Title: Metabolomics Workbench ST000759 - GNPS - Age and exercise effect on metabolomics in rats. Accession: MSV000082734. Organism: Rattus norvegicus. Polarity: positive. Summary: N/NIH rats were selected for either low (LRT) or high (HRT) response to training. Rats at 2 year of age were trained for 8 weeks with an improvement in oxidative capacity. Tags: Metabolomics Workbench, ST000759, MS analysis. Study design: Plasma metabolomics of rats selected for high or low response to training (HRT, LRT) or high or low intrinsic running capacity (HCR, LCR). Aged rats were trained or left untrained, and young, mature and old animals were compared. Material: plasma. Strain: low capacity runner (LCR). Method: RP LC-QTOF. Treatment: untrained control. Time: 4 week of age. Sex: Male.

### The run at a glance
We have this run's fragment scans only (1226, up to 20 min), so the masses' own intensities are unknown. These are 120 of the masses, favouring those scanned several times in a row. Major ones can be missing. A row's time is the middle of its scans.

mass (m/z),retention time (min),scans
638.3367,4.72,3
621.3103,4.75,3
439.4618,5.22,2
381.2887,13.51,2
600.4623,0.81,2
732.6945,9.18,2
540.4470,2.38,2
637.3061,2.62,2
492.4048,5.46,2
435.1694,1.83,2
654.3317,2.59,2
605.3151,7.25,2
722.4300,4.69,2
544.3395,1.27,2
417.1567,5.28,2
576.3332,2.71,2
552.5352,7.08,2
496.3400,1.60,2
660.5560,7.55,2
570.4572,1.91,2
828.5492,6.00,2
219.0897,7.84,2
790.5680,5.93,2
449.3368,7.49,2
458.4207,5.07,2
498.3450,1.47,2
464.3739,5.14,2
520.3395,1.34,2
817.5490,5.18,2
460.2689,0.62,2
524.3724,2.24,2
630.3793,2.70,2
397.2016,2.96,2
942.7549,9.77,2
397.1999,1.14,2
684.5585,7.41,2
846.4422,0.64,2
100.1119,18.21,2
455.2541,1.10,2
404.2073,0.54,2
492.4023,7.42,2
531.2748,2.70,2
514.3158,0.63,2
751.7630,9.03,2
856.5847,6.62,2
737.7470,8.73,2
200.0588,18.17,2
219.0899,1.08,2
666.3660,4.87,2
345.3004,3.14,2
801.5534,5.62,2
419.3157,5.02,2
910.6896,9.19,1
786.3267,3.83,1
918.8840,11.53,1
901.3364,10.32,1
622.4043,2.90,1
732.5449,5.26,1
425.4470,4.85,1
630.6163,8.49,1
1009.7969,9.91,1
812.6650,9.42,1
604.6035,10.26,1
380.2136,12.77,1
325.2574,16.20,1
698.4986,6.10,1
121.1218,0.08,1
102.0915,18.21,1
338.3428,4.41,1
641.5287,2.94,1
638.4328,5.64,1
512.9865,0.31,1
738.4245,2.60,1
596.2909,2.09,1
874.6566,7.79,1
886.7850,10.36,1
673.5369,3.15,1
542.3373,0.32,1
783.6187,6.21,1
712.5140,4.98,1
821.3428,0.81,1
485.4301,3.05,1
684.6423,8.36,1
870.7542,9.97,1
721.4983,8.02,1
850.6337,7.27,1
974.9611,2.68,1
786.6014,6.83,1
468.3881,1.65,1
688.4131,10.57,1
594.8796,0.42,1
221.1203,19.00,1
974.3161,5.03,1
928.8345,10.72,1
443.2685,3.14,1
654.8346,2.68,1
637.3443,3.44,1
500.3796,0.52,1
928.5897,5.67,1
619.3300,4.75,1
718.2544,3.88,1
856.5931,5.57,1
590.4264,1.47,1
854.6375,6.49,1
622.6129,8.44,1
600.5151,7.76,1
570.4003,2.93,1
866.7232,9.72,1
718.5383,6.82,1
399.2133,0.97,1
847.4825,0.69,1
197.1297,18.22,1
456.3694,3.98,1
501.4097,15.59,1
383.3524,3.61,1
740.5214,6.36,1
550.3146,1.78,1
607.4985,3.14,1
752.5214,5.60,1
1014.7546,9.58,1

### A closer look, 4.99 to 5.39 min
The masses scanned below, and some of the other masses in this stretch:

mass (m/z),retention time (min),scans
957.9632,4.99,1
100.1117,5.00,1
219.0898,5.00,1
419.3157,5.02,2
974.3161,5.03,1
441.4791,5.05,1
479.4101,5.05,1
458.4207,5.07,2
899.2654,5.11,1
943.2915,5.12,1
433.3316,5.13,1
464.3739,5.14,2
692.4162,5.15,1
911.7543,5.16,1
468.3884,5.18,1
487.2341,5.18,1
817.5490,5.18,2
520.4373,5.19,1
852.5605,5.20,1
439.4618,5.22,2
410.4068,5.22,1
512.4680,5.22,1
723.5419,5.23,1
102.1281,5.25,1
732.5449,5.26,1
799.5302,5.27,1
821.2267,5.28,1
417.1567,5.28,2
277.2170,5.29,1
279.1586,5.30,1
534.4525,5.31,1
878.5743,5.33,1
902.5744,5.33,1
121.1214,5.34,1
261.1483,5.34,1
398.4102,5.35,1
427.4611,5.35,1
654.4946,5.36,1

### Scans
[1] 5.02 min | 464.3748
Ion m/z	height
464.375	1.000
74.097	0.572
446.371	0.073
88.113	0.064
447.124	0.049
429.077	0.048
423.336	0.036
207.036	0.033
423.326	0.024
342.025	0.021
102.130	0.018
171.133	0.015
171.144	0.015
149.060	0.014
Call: Ion formula probably C28H50NO4+. Estimated probability 0.76.
Peak assignments: m/z 464.375 precursor | m/z 88.113 C5H14N+ | m/z 74.097 C4H12N+

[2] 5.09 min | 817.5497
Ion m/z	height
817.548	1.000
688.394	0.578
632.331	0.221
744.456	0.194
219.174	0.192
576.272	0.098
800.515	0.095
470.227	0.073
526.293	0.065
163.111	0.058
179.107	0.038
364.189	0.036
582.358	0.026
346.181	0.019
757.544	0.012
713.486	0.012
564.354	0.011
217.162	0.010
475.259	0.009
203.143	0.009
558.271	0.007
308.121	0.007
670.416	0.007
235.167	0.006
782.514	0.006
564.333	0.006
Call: Ion formula probably C48H73N4O7+. A better scan would help confirm this. Estimated probability 0.67.
Peak assignments: m/z 817.548 precursor | m/z 744.456 C44H62N3O7+ | m/z 688.394 C40H54N3O7+ | m/z 632.331 C36H46N3O7+ | m/z 576.272 C32H38N3O7+ | m/z 470.227 C25H32N3O6+ | m/z 179.107 C11H15O2+

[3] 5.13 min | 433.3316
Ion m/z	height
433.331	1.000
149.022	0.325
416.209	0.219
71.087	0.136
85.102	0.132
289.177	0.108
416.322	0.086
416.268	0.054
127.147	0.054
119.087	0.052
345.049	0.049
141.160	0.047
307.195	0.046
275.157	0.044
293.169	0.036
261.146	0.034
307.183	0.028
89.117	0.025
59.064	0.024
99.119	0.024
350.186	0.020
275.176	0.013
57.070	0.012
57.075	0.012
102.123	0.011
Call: Ion C27H45O4+, likely [M+H]+ of C27H44O4; structure open.

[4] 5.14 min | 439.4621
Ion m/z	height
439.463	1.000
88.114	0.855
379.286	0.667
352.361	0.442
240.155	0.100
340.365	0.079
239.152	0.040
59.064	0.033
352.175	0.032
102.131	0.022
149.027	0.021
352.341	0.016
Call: Ion formula probably C28H59N2O+. A better scan would help confirm this.

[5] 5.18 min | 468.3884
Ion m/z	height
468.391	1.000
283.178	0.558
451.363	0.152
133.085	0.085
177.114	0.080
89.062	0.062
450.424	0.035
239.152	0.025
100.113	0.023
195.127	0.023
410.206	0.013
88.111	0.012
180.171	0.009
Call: [M+NH4]+ of C24H50O7; a weak lead is Hexaethylene glycol monododecyl ether, CCCCCCCCCCCCOCCOCCOCCOCCOCCOCCO or something close to it. Estimated probability 0.51. Class: Organooxygen compounds.
Peak assignments: m/z 468.391 precursor | m/z 451.363 C24H51O7+ | m/z 283.178 C12H27O7+
Ranked candidates for C24H50O7 [M+NH4]+: Hexaethylene glycol monododecyl ether, CCCCCCCCCCCCOCCOCCOCCOCCOCCOCCO: 0.27 | CCCCCCCCCCC(C)OCCOCCOCCOCCOCCOCCO (in silico): 0.04 | CCCCCCCC(CCCC)OCCOCCOCCOCCOCCOCCO: 0.03 | not listed: 0.66

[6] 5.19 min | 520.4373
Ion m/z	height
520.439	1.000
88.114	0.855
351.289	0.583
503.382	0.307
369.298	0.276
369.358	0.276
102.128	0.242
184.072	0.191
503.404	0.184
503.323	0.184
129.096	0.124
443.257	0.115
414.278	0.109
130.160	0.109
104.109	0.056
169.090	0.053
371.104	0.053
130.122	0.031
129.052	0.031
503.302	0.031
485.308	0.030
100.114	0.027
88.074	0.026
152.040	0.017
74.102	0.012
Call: Fragments with one fitting formula: 130.160 C8H20N+, 102.128 C6H16N+. Formula: undetermined. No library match.

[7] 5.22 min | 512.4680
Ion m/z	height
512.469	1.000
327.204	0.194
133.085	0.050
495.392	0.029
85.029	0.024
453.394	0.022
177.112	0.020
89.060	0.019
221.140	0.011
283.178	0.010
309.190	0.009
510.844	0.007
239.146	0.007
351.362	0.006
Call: Ion formula probably C31H62NO4+.

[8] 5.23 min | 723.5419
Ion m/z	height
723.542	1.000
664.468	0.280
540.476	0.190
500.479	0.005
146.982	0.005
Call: Tentatively the lipid SM 34:2;O2 (C39H77N2O6P, [M+Na]+). Estimated probability 0.55.
Peak assignments: m/z 723.542 precursor | m/z 664.468 C36H68NNaO6P+

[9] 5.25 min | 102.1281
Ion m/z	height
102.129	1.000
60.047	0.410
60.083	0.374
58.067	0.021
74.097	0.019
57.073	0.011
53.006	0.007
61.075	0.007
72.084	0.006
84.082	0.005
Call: Ion formula probably C6H16N+.

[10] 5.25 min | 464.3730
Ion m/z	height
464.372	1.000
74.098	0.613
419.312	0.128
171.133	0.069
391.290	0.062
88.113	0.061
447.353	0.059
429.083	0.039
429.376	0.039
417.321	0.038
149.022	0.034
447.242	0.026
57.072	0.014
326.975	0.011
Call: Ion formula probably C28H50NO4+. This ion alone may not settle the call. Estimated probability 0.55.

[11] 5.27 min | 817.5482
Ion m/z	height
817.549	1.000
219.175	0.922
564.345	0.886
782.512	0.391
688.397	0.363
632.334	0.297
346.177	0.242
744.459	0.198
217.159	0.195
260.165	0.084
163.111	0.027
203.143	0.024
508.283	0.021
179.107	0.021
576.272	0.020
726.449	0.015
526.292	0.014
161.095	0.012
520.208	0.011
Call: Ion C48H73N4O7+, likely [M+NH4]+ of C48H69N3O7; structure open. Estimated probability 0.74.
Peak assignments: m/z 817.549 precursor | m/z 782.512 C48H68N3O6+ | m/z 744.459 C44H62N3O7+ | m/z 688.397 C40H54N3O7+ | m/z 632.334 C36H46N3O7+ | m/z 564.345 C33H46N3O5+ | m/z 346.177 C18H24N3O4+ | m/z 260.165 C16H22NO2+ | m/z 219.175 C15H23O+ | m/z 217.159 C15H21O+
Ranked candidates for C48H69N3O7 [M+NH4]+: CC(C)(C)c1cc(Cn2c(=O)n(Cc3cc(C(C)(C)C)c(O)c(C(C)(C)C)c3)c(=O)n(C(O)c3cc(C(C)(C)C)c(O)c(C(C)(C)C)c3)c2=O)cc(C(C)(C)C)c1O (in silico): 0.12 | CC(C)(C)c1cc(Cn2c(=O)n(Cc3cc(C(C)(C)C)c(O)c(C(C)(C)C)c3)c(=O)n(Cc3cc(C(C)(C)C)c(O)c(C(C)(C)CO)c3)c2=O)cc(C(C)(C)C)c1O (in silico): 0.04 | not listed: 0.84

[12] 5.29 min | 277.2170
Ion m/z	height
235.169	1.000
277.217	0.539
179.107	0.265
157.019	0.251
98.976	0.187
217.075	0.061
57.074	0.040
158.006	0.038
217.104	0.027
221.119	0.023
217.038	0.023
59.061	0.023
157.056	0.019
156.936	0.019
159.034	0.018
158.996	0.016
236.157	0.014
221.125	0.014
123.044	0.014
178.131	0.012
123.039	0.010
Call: Neutral losses: C3H6 to 235.169. Ranked ion formulas (unconfirmed): C18H29O2+ 0.18. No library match.

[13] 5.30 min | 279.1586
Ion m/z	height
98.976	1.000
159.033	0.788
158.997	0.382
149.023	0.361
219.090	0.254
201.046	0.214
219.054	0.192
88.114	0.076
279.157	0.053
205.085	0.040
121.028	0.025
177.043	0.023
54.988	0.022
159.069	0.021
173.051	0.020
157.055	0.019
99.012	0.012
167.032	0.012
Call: Reads as calcium adduct ion (CaC10H27N2O4+). Estimated probability 0.73.

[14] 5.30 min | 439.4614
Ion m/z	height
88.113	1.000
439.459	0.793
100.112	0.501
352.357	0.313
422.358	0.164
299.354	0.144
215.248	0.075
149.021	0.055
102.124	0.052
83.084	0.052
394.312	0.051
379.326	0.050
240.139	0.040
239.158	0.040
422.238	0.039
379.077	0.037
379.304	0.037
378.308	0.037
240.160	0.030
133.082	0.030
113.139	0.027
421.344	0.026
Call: The ion is C28H59N2O+. A better scan would help confirm this. Estimated probability 0.92.
Peak assignments: m/z 439.459 precursor | m/z 352.357 C23H46NO+ | m/z 215.248 C13H31N2+ | m/z 100.112 C6H14N+ | m/z 88.113 C5H14N+ | m/z 83.084 C6H11+

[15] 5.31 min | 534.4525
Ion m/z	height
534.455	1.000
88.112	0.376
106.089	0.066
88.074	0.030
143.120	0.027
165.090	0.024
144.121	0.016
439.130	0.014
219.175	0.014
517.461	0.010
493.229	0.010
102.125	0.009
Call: Ranked ion formulas (unconfirmed): C33H60NO4+ 0.55. Under C33H60NO4+: assigned product ions: 165.090 C10H13O2+, 88.112 C5H14N+. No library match.

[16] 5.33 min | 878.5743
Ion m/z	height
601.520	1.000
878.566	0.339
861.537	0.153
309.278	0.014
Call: Probably PI 36:3, C45H81O13P, as [M+NH4]+. Estimated probability 0.78.
Peak assignments: m/z 601.520 C39H69O4+

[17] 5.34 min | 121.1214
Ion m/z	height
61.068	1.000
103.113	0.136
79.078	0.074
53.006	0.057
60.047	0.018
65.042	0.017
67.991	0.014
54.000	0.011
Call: Ion formula probably C6H17O2+. Much of the strong signal is not assigned to this ion.

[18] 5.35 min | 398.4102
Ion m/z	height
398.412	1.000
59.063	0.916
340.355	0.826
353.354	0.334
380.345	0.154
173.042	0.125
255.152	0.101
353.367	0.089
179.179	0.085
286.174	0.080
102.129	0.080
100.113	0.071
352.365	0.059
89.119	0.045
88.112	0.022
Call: Neutral losses: C2H7N to 353.354. Fragments with one fitting formula: 102.129 C6H16N+, 100.113 C6H14N+. Formula: undetermined. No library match.

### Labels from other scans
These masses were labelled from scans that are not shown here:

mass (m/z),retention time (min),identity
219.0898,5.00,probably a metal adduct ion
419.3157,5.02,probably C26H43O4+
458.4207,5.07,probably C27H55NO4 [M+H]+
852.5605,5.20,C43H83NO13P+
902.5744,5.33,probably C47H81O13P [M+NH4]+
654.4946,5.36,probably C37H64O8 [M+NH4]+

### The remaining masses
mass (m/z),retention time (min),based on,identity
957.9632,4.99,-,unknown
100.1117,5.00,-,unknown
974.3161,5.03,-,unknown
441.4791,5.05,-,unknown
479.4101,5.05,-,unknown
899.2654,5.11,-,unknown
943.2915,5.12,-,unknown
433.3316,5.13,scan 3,probably C27H44O4 [M+H]+
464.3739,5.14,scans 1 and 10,tentatively C28H50NO4+
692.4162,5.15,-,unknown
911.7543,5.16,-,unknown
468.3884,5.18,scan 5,"tentatively Hexaethylene glycol monododecyl ether or an isomer, C24H50O7 [M+NH4]+, usually a lab contaminant"
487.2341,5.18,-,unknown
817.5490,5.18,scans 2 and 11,probably C48H69N3O7 [M+NH4]+
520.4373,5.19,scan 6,unknown
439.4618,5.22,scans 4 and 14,tentatively C28H59N2O+
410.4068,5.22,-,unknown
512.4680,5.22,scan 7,tentatively C31H62NO4+
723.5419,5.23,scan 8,"tentatively SM 34:2;O2, C39H77N2O6P [M+Na]+"
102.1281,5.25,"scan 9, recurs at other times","tentatively C6H16N+ (perhaps background, or a peak's tail)"
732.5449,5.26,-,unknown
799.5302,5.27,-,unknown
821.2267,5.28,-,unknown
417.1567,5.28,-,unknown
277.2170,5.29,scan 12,unknown
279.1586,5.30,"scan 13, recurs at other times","probably a calcium adduct ion (perhaps background, or a peak's tail)"
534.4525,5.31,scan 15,unknown
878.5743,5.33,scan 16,"likely PI 36:3, C45H81O13P [M+NH4]+"
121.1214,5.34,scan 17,tentatively C6H17O2+ (the spectrum may be mixed)
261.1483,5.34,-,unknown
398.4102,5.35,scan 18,unknown
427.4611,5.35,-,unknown